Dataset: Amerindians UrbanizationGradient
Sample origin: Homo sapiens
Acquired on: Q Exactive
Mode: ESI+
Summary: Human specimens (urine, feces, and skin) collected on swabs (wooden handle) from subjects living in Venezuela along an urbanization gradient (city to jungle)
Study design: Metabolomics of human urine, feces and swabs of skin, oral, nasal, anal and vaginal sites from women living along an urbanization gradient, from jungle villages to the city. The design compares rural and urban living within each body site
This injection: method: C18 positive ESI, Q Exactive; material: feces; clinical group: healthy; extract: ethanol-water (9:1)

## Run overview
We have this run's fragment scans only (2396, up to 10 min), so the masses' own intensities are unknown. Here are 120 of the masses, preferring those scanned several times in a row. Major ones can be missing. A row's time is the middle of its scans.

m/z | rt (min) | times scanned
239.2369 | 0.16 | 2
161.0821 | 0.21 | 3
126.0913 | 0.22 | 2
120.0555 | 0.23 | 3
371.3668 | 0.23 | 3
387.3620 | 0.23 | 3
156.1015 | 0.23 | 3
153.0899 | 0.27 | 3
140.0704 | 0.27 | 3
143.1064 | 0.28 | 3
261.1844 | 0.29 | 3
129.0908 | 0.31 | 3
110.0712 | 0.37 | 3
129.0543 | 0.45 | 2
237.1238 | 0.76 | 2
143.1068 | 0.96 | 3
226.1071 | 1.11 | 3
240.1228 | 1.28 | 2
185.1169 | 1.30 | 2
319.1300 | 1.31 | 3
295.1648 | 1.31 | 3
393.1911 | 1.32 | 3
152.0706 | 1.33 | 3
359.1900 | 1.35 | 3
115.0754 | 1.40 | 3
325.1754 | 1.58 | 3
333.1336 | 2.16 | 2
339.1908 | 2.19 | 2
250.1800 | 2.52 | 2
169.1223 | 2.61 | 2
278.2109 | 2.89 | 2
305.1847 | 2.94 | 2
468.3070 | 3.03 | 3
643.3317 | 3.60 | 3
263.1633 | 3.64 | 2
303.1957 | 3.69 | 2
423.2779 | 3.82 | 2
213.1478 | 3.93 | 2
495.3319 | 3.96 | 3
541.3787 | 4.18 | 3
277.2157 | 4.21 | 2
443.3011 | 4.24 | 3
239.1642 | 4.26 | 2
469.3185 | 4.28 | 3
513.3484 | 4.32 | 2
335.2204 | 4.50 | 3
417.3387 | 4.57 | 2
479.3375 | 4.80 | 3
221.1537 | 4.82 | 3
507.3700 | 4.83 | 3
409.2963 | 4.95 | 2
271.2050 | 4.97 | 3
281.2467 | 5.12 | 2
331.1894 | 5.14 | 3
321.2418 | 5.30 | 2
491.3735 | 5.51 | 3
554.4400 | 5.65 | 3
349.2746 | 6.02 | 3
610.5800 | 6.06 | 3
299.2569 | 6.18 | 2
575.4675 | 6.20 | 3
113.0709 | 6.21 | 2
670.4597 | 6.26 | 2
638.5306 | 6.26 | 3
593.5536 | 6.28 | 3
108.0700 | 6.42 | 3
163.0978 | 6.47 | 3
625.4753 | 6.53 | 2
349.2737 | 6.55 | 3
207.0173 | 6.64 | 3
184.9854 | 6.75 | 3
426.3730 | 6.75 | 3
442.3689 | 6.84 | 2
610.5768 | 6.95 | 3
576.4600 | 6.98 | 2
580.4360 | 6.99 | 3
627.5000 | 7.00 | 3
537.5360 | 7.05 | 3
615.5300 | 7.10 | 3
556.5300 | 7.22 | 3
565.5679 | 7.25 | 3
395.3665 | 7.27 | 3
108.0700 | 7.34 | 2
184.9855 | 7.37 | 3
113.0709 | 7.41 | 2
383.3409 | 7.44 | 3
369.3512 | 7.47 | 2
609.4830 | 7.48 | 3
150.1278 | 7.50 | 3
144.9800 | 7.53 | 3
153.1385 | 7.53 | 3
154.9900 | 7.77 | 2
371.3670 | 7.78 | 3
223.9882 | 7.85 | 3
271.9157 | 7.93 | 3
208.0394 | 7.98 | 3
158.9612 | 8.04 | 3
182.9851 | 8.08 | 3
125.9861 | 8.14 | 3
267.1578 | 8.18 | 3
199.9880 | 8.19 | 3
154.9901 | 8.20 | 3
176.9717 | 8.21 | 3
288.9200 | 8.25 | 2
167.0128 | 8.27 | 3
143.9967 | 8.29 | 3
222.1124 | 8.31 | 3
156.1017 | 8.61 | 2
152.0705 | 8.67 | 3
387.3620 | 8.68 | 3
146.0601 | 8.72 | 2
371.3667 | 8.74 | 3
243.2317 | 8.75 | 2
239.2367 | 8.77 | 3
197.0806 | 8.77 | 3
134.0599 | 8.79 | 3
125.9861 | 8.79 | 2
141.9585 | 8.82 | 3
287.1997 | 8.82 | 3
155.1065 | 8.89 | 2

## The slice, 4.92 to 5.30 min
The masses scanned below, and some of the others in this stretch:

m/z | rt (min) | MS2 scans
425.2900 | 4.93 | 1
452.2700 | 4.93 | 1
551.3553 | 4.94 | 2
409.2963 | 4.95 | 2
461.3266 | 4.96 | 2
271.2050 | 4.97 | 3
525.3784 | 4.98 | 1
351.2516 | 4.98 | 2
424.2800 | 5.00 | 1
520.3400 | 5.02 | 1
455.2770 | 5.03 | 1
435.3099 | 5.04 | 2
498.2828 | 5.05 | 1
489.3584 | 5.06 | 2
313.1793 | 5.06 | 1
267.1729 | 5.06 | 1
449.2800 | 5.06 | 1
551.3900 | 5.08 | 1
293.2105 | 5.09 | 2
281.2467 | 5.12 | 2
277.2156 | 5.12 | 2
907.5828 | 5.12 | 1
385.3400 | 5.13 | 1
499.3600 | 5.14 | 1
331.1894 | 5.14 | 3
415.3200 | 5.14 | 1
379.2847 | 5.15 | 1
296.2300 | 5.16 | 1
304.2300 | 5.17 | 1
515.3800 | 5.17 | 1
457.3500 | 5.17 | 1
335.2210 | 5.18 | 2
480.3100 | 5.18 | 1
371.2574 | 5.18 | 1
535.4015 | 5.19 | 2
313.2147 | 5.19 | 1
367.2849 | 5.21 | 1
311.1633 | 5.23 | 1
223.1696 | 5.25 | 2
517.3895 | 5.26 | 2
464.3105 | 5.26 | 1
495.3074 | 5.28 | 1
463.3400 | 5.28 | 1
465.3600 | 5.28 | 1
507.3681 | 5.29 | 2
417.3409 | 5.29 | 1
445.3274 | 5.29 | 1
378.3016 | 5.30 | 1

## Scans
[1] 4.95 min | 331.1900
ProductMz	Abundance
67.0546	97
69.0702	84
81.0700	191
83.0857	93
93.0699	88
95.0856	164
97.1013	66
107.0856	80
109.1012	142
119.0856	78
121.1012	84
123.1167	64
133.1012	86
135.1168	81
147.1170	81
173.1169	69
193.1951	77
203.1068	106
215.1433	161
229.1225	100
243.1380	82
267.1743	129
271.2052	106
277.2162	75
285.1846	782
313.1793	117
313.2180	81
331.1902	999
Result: Composition C20H27O4+; not identified further. Confidence 1.00.
Peak assignments: m/z 67.0546 C5H7+ | m/z 69.0702 C5H9+ | m/z 81.0700 C6H9+ | m/z 83.0857 C6H11+ | m/z 93.0699 C7H9+ | m/z 95.0856 C7H11+ | m/z 97.1013 C7H13+ | m/z 107.0856 C8H11+ | m/z 109.1012 C8H13+ | m/z 119.0856 C9H11+ | m/z 123.1167 C9H15+ | m/z 133.1012 C10H13+ | m/z 135.1168 C10H15+ | m/z 147.1170 C11H15+ | m/z 173.1169 C9H17O3+ | m/z 203.1068 C13H15O2+ | m/z 215.1433 C15H19O+ | m/z 229.1225 C15H17O2+ | m/z 243.1380 C16H19O2+ loss of C4H8O2 | m/z 267.1743 C19H23O+ loss of CH2O2 + H2O | m/z 285.1846 C19H25O2+ loss of CH2O2 | m/z 313.1793 C20H25O3+ loss of H2O | m/z 331.1902 C20H27O4+ precursor

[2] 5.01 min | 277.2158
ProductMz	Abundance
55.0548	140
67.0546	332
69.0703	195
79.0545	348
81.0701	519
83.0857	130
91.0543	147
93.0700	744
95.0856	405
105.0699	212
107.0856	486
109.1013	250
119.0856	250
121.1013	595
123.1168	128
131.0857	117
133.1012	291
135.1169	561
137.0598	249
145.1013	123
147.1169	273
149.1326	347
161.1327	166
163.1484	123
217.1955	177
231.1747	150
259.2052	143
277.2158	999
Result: Composition C18H29O2+; not identified further. Confidence 1.00.
Peak assignments: m/z 55.0548 C4H7+ | m/z 67.0546 C5H7+ | m/z 69.0703 C5H9+ | m/z 79.0545 C6H7+ | m/z 81.0701 C6H9+ | m/z 83.0857 C6H11+ | m/z 91.0543 C7H7+ | m/z 93.0700 C7H9+ | m/z 95.0856 C7H11+ | m/z 105.0699 C8H9+ | m/z 107.0856 C8H11+ | m/z 109.1013 C8H13+ | m/z 119.0856 C9H11+ | m/z 123.1168 C9H15+ | m/z 131.0857 C10H11+ | m/z 133.1012 C10H13+ | m/z 135.1169 C10H15+ | m/z 137.0598 C8H9O2+ | m/z 145.1013 C11H13+ | m/z 147.1169 C11H15+ | m/z 149.1326 C11H17+ | m/z 161.1327 C12H17+ | m/z 163.1484 C12H19+ | m/z 217.1955 C16H25+ loss of C2H4O2 | m/z 231.1747 C16H23O+ loss of C2H6O | m/z 259.2052 C18H27O+ loss of H2O | m/z 277.2158 C18H29O2+ precursor

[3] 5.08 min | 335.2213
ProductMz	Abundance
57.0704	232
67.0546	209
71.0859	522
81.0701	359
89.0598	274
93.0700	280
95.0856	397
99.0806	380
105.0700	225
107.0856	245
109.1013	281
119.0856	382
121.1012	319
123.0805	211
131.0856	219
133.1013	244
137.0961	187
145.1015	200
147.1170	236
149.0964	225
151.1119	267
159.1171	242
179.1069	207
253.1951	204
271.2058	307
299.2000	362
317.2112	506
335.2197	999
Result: C20H31O4+; most likely C20H30O4 as [M+H]+. No structure assigned. Confidence 0.82.
Peak assignments: m/z 57.0704 C4H9+ | m/z 67.0546 C5H7+ | m/z 71.0859 C5H11+ | m/z 81.0701 C6H9+ | m/z 93.0700 C7H9+ | m/z 95.0856 C7H11+ | m/z 99.0806 C6H11O+ | m/z 105.0700 C8H9+ | m/z 107.0856 C8H11+ | m/z 109.1013 C8H13+ | m/z 119.0856 C9H11+ | m/z 123.0805 C8H11O+ | m/z 131.0856 C10H11+ | m/z 133.1013 C10H13+ | m/z 137.0961 C9H13O+ | m/z 145.1015 C11H13+ | m/z 147.1170 C11H15+ | m/z 149.0964 C10H13O+ | m/z 151.1119 C10H15O+ | m/z 159.1171 C12H15+ | m/z 179.1069 C11H15O2+ | m/z 253.1951 C19H25+ | m/z 271.2058 C19H27O+ loss of CH2O2 + H2O | m/z 299.2000 C20H27O2+ loss of 2 H2O | m/z 317.2112 C20H29O3+ loss of H2O | m/z 335.2197 C20H31O4+ precursor
Ranked candidates for C20H30O4 [M+H]+: CC1(C(=O)O)CCCC2(C)C3CCC4CC3(CCC12)CC4C(=O)O, p=9% | Agathic acid, C=C1CCC2C(C)(C(=O)O)CCCC2(C)C1CCC(C)=CC(=O)O, p=6% | not listed, p=85%

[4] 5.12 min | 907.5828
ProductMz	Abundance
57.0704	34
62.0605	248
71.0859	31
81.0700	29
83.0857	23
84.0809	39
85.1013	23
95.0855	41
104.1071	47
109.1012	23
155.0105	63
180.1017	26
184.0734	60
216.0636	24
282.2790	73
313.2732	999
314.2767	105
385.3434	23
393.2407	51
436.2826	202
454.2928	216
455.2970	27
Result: Composition C42H89N2O14P2+; not identified further. Confidence 0.99. Class: Glycerophospholipids.
Peak assignments: m/z 62.0605 C2H8NO+ | m/z 95.0855 C7H11+ | m/z 104.1071 C5H14NO+ | m/z 155.0105 C3H8O5P+ | m/z 184.0734 C5H15NO4P+ | m/z 282.2790 C18H36NO+ | m/z 313.2732 C19H37O3+

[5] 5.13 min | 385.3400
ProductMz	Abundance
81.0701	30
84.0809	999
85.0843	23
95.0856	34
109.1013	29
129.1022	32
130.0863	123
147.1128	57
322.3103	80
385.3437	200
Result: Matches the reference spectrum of Lys-C16:0. Formula C22H44N2O3, ion [M+H]+, structure C(CCCCCCCCCCCCCC)C(=O)NC(CCCCN)C(=O)O. The spectrum does not place double bonds or branches.
Peak assignments: m/z 81.0701 C6H9+ | m/z 84.0809 C5H10N+ | m/z 95.0856 C7H11+ | m/z 129.1022 C6H13N2O+ | m/z 130.0863 C6H12NO2+ | m/z 147.1128 C6H15N2O2+ | m/z 385.3437 C22H45N2O3+ precursor

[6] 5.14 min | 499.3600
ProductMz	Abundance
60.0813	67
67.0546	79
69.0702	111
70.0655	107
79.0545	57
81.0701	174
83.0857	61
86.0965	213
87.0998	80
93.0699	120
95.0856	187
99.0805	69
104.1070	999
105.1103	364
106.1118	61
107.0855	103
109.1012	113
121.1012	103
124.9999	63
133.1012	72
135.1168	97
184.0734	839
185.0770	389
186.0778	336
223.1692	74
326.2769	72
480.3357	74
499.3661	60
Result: By mass alone: 135.1168 C10H15+, 133.1012 C10H13+, 109.1012 C8H13+, 107.0855 C8H11+, 104.1070 C5H14NO+, 95.0856 C7H11+, 93.0699 C7H9+, 86.0965 C5H12N+, 83.0857 C6H11+, 81.0701 C6H9+, 79.0545 C6H7+, 70.0655 C4H8N+, 69.0702 C5H9+, 67.0546 C5H7+, 60.0813 C3H10N+.

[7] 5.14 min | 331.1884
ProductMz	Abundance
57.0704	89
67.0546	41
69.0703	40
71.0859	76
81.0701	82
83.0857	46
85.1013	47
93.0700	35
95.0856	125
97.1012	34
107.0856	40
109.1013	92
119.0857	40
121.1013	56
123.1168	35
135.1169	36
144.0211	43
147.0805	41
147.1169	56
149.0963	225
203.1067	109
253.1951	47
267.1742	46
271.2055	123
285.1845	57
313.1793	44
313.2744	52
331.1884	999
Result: Composition C20H27O4+; not identified further. A better scan would help confirm this. Confidence 0.95.
Peak assignments: m/z 57.0704 C4H9+ | m/z 67.0546 C5H7+ | m/z 69.0703 C5H9+ | m/z 71.0859 C5H11+ | m/z 81.0701 C6H9+ | m/z 83.0857 C6H11+ | m/z 85.1013 C6H13+ | m/z 93.0700 C7H9+ | m/z 95.0856 C7H11+ | m/z 97.1012 C7H13+ | m/z 107.0856 C8H11+ | m/z 109.1013 C8H13+ | m/z 119.0857 C9H11+ | m/z 123.1168 C9H15+ | m/z 135.1169 C10H15+ | m/z 147.0805 C10H11O+ | m/z 147.1169 C11H15+ | m/z 149.0963 C10H13O+ | m/z 203.1067 C13H15O2+ | m/z 253.1951 C19H25+ loss of CH2O4 | m/z 267.1742 C19H23O+ loss of CH2O2 + H2O | m/z 285.1845 C19H25O2+ loss of CH2O2 | m/z 313.1793 C20H25O3+ loss of H2O | m/z 331.1884 C20H27O4+ precursor

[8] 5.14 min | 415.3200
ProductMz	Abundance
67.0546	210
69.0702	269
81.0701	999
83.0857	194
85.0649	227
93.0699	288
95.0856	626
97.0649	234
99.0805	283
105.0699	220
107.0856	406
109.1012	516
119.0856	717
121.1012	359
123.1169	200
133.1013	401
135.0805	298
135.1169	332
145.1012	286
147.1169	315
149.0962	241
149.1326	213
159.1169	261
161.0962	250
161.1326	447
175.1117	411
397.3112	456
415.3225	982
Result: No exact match. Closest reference: cholestan-6-oxo-3,5-diol (LMST01010126), CC(C)CCCC(C)C1CCC2C3CC(=O)C4(O)CC(O)CCC4(C)C3CCC12C ([M+H-H2O]+ 401.3414), shifted by +13.9793 (+O -H2). Ion formula C27H43O3+. Likely change: CH2 oxidized to a carbonyl. The formula is firmer than the structure.
Peak assignments: m/z 67.0546 C5H7+ | m/z 69.0702 C5H9+ | m/z 81.0701 C6H9+ | m/z 83.0857 C6H11+ | m/z 85.0649 C5H9O+ | m/z 93.0699 C7H9+ | m/z 95.0856 C7H11+ | m/z 97.0649 C6H9O+ | m/z 105.0699 C8H9+ | m/z 107.0856 C8H11+ | m/z 109.1012 C8H13+ | m/z 119.0856 C9H11+ | m/z 123.1169 C9H15+ | m/z 133.1013 C10H13+ | m/z 135.0805 C9H11O+ | m/z 135.1169 C10H15+ | m/z 145.1012 C11H13+ | m/z 147.1169 C11H15+ | m/z 149.0962 C10H13O+ | m/z 149.1326 C11H17+ | m/z 159.1169 C12H15+ | m/z 161.0962 C11H13O+ | m/z 161.1326 C12H17+ | m/z 175.1117 C12H15O+ | m/z 397.3112 C27H41O2+ loss of H2O | m/z 415.3225 C27H43O3+ precursor

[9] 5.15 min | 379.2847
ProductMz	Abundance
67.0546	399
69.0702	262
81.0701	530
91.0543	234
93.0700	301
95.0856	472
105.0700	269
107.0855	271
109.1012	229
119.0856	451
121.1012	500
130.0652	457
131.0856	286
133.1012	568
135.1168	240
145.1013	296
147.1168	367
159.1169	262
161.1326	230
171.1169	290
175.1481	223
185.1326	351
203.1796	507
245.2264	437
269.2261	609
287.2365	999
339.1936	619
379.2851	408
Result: C23H39O4+; most likely C23H38O4 as [M+H]+. No structure assigned. Confidence 0.94.
Peak assignments: m/z 67.0546 C5H7+ | m/z 69.0702 C5H9+ | m/z 81.0701 C6H9+ | m/z 91.0543 C7H7+ | m/z 93.0700 C7H9+ | m/z 95.0856 C7H11+ | m/z 105.0700 C8H9+ | m/z 107.0855 C8H11+ | m/z 109.1012 C8H13+ | m/z 119.0856 C9H11+ | m/z 131.0856 C10H11+ | m/z 133.1012 C10H13+ | m/z 135.1168 C10H15+ | m/z 145.1013 C11H13+ | m/z 147.1168 C11H15+ | m/z 159.1169 C12H15+ | m/z 161.1326 C12H17+ | m/z 171.1169 C13H15+ | m/z 175.1481 C13H19+ | m/z 185.1326 C14H17+ | m/z 203.1796 C15H23+ | m/z 245.2264 C18H29+ | m/z 269.2261 C20H29+ | m/z 287.2365 C20H31O+ loss of C3H8O3 | m/z 379.2851 C23H39O4+ precursor

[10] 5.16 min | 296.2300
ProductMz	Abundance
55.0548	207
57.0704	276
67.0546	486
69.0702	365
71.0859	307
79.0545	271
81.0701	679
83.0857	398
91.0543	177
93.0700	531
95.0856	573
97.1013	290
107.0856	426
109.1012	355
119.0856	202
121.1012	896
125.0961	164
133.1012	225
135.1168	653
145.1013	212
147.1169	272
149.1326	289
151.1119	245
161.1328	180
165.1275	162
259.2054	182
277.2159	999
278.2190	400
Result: Composition C18H31O3+; not identified further. What was isolated is the M+1 isotope of that ion. Confidence 0.94.

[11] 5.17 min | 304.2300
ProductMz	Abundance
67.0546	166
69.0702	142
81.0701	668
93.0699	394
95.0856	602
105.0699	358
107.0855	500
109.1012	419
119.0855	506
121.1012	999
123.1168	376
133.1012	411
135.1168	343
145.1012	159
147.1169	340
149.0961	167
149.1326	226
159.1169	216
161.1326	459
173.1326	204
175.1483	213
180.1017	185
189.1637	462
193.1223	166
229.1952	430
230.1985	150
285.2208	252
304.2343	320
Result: Tentative formulas, best first: C16H34NO2S+ 0.11. By mass alone: 95.0856 C7H11+, 93.0699 C7H9+, 81.0701 C6H9+, 69.0702 C5H9+, 67.0546 C5H7+.

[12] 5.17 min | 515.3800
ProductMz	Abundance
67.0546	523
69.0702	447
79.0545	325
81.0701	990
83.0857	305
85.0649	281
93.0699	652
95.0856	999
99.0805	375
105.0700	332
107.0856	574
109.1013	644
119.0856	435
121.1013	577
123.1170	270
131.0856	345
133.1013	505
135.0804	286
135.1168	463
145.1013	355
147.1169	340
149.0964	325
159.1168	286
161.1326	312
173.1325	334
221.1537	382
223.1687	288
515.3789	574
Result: Tentative formulas, best first: C26H51N4O6+ 0.35; C31H51N2O4+ 0.10. By mass alone: 173.1325 C13H17+, 161.1326 C12H17+, 159.1168 C12H15+, 147.1169 C11H15+, 145.1013 C11H13+, 135.1168 C10H15+, 133.1013 C10H13+, 131.0856 C10H11+, 123.1170 C9H15+, 119.0856 C9H11+, 109.1013 C8H13+, 107.0856 C8H11+, 105.0700 C8H9+, 95.0856 C7H11+, 93.0699 C7H9+, 83.0857 C6H11+, 81.0701 C6H9+, 79.0545 C6H7+, 69.0702 C5H9+, 67.0546 C5H7+.

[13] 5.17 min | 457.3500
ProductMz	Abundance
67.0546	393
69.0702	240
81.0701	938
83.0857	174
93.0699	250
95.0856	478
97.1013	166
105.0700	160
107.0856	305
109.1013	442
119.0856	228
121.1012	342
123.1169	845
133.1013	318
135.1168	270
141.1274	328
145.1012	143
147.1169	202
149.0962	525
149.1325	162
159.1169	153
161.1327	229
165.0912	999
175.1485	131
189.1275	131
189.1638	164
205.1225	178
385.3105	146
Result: Tentative formulas, best first: C26H49O6+ 0.44. By mass alone: 161.1327 C12H17+, 159.1169 C12H15+, 149.1325 C11H17+, 147.1169 C11H15+, 145.1012 C11H13+, 135.1168 C10H15+, 133.1013 C10H13+, 123.1169 C9H15+, 119.0856 C9H11+, 109.1013 C8H13+, 107.0856 C8H11+, 105.0700 C8H9+, 97.1013 C7H13+, 95.0856 C7H11+, 93.0699 C7H9+, 83.0857 C6H11+, 81.0701 C6H9+, 69.0702 C5H9+, 67.0546 C5H7+.

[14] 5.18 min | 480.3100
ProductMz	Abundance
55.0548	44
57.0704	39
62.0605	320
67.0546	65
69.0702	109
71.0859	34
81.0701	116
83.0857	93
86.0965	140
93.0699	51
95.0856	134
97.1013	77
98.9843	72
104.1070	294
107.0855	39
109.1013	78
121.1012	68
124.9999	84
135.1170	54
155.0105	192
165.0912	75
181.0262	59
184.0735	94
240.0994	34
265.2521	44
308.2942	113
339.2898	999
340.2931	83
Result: Composition C23H47NO7P+; not identified further. Confidence 1.00.
Peak assignments: m/z 55.0548 C4H7+ | m/z 62.0605 C2H8NO+ | m/z 67.0546 C5H7+ | m/z 69.0702 C5H9+ | m/z 81.0701 C6H9+ | m/z 83.0857 C6H11+ | m/z 86.0965 C5H12N+ | m/z 93.0699 C7H9+ | m/z 95.0856 C7H11+ | m/z 97.1013 C7H13+ | m/z 98.9843 H4O4P+ | m/z 104.1070 C5H14NO+ | m/z 109.1013 C8H13+ | m/z 124.9999 C2H6O4P+ | m/z 135.1170 C10H15+ | m/z 155.0105 C3H8O5P+ | m/z 165.0912 C10H13O2+ | m/z 181.0262 C5H10O5P+ | m/z 184.0735 C5H15NO4P+ | m/z 265.2521 C18H33O+ | m/z 308.2942 C20H38NO+ | m/z 339.2898 C21H39O3+

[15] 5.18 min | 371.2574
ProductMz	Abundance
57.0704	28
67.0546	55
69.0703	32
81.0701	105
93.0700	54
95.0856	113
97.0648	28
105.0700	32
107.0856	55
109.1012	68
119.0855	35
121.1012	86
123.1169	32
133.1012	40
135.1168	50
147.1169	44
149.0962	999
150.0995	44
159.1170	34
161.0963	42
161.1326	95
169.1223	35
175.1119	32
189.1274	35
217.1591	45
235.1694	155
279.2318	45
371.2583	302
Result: Likely 3-oxochola-4,6-dien-24-oate, CC(CCC(=O)O)C1CCC2C3C=CC4=CC(=O)CCC4(C)C3CCC12C (C24H34O3, [M+H]+). Confidence 0.85. Class: Steroids and steroid derivatives.
Peak assignments: m/z 67.0546 C5H7+ | m/z 81.0701 C6H9+ | m/z 93.0700 C7H9+ | m/z 95.0856 C7H11+ | m/z 107.0856 C8H11+ | m/z 109.1012 C8H13+ | m/z 133.1012 C10H13+ | m/z 135.1168 C10H15+ | m/z 147.1169 C11H15+ | m/z 149.0962 C10H13O+ | m/z 161.0963 C11H13O+ | m/z 161.1326 C12H17+ | m/z 217.1591 C15H21O+ | m/z 235.1694 C15H23O2+ | m/z 279.2318 C18H31O2+ loss of C6H4O | m/z 371.2583 C24H35O3+ precursor
Ranked candidates for C24H34O3 [M+H]+: 3-oxochola-4,6-dien-24-oate, CC(CCC(=O)O)C1CCC2C3C=CC4=CC(=O)CCC4(C)C3CCC12C, p=85% | not listed, p=15%

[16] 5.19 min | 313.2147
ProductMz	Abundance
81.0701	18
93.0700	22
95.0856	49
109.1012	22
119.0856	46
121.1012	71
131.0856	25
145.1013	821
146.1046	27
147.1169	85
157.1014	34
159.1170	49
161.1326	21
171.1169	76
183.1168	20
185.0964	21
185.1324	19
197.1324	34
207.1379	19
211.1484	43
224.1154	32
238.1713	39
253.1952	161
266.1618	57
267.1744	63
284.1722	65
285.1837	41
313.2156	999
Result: Composition C21H29O2+; not identified further. Confidence 0.99.
Peak assignments: m/z 95.0856 C7H11+ | m/z 119.0856 C9H11+ | m/z 145.1013 C11H13+ | m/z 147.1169 C11H15+ | m/z 157.1014 C12H13+ | m/z 159.1170 C12H15+ | m/z 171.1169 C13H15+ | m/z 197.1324 C15H17+ | m/z 211.1484 C16H19+ | m/z 253.1952 C19H25+ loss of C2H4O2 | m/z 267.1744 C19H23O+ loss of C2H6O | m/z 285.1837 C19H25O2+ loss of C2H4 | m/z 313.2156 C21H29O2+ precursor

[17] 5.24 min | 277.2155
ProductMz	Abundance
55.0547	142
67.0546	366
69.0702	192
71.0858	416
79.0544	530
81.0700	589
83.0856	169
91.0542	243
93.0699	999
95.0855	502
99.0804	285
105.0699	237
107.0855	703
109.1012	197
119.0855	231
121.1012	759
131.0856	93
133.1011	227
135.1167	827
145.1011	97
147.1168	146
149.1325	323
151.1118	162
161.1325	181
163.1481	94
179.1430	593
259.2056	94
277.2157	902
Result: Composition C18H29O2+; not identified further. Confidence 1.00.
Peak assignments: m/z 55.0547 C4H7+ | m/z 67.0546 C5H7+ | m/z 69.0702 C5H9+ | m/z 71.0858 C5H11+ | m/z 79.0544 C6H7+ | m/z 81.0700 C6H9+ | m/z 83.0856 C6H11+ | m/z 91.0542 C7H7+ | m/z 93.0699 C7H9+ | m/z 95.0855 C7H11+ | m/z 99.0804 C6H11O+ | m/z 105.0699 C8H9+ | m/z 107.0855 C8H11+ | m/z 109.1012 C8H13+ | m/z 119.0855 C9H11+ | m/z 131.0856 C10H11+ | m/z 133.1011 C10H13+ | m/z 135.1167 C10H15+ | m/z 145.1011 C11H13+ | m/z 147.1168 C11H15+ | m/z 149.1325 C11H17+ | m/z 151.1118 C10H15O+ | m/z 161.1325 C12H17+ | m/z 163.1481 C12H19+ | m/z 179.1430 C12H19O+ loss of C6H10O | m/z 259.2056 C18H27O+ loss of H2O | m/z 277.2157 C18H29O2+ precursor

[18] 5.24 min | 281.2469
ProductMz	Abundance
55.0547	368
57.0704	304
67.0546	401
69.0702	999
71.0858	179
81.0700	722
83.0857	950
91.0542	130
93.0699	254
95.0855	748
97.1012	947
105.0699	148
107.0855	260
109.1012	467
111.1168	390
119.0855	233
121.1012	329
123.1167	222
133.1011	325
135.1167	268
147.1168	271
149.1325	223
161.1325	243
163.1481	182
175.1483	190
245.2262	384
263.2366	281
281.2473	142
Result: Composition C18H33O2+; not identified further. Confidence 1.00.
Peak assignments: m/z 55.0547 C4H7+ | m/z 57.0704 C4H9+ | m/z 67.0546 C5H7+ | m/z 69.0702 C5H9+ | m/z 71.0858 C5H11+ | m/z 81.0700 C6H9+ | m/z 83.0857 C6H11+ | m/z 91.0542 C7H7+ | m/z 93.0699 C7H9+ | m/z 95.0855 C7H11+ | m/z 97.1012 C7H13+ | m/z 105.0699 C8H9+ | m/z 107.0855 C8H11+ | m/z 109.1012 C8H13+ | m/z 111.1168 C8H15+ | m/z 119.0855 C9H11+ | m/z 123.1167 C9H15+ | m/z 133.1011 C10H13+ | m/z 135.1167 C10H15+ | m/z 147.1168 C11H15+ | m/z 149.1325 C11H17+ | m/z 163.1481 C12H19+ | m/z 245.2262 C18H29+ loss of 2 H2O | m/z 263.2366 C18H31O+ loss of H2O | m/z 281.2473 C18H33O2+ precursor

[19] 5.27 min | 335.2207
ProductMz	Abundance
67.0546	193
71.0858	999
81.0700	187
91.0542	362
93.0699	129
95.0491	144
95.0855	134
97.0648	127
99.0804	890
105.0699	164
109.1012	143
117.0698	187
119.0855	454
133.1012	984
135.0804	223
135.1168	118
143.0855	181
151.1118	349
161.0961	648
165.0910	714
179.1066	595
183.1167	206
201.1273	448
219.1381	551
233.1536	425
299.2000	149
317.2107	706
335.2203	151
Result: Composition C20H31O4+; not identified further. A better scan would help confirm this. Confidence 0.93.
Peak assignments: m/z 67.0546 C5H7+ | m/z 71.0858 C5H11+ | m/z 81.0700 C6H9+ | m/z 91.0542 C7H7+ | m/z 93.0699 C7H9+ | m/z 95.0491 C6H7O+ | m/z 95.0855 C7H11+ | m/z 97.0648 C6H9O+ | m/z 99.0804 C6H11O+ | m/z 105.0699 C8H9+ | m/z 109.1012 C8H13+ | m/z 117.0698 C9H9+ | m/z 119.0855 C9H11+ | m/z 133.1012 C10H13+ | m/z 135.0804 C9H11O+ | m/z 135.1168 C10H15+ | m/z 143.0855 C11H11+ | m/z 151.1118 C10H15O+ | m/z 161.0961 C11H13O+ | m/z 165.0910 C10H13O2+ | m/z 179.1066 C11H15O2+ | m/z 183.1167 C14H15+ | m/z 201.1273 C14H17O+ | m/z 219.1381 C14H19O2+ | m/z 233.1536 C15H21O2+ | m/z 299.2000 C20H27O2+ loss of 2 H2O | m/z 317.2107 C20H29O3+ loss of H2O | m/z 335.2203 C20H31O4+ precursor

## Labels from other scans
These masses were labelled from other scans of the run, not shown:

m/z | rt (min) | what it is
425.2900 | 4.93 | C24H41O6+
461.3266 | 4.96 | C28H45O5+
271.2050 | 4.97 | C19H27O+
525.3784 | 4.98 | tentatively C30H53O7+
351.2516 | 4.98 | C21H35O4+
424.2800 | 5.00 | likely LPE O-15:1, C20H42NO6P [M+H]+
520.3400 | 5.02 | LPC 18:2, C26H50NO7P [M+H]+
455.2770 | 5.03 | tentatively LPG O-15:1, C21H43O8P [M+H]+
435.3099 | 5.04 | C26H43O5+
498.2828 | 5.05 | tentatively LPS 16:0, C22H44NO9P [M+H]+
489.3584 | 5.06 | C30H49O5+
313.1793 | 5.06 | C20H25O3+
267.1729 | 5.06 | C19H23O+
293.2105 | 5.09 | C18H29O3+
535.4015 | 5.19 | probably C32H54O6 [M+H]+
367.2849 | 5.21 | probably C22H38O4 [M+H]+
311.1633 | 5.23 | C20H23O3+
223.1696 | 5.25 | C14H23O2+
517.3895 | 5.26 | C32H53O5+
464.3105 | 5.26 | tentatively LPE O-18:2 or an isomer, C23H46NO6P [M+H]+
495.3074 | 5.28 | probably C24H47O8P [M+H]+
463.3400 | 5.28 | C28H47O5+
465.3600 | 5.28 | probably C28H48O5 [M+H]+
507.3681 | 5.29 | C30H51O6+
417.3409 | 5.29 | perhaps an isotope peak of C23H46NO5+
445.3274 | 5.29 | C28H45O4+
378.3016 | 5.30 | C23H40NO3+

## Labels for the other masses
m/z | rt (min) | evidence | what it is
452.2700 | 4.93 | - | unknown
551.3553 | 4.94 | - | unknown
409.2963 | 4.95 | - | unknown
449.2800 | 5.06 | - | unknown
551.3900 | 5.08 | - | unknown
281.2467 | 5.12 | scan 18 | C18H33O2+
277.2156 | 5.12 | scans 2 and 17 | C18H29O2+
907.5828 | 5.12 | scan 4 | C42H89N2O14P2+
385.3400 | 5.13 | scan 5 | putatively Lys-C16:0 or an isomer, C22H44N2O3 [M+H]+
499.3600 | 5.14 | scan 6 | unknown
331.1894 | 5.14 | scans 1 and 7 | C20H27O4+
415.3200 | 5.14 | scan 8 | C27H43O3+
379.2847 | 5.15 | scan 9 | probably C23H38O4 [M+H]+
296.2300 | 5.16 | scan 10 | perhaps an isotope peak of C18H31O3+
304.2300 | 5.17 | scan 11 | unknown
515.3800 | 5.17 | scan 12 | unknown
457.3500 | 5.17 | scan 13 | unknown
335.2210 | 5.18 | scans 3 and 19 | probably C20H30O4 [M+H]+
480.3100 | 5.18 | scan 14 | C23H47NO7P+
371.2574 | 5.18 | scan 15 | likely 3-oxochola-4,6-dien-24-oate, C24H34O3 [M+H]+
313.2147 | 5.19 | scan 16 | C21H29O2+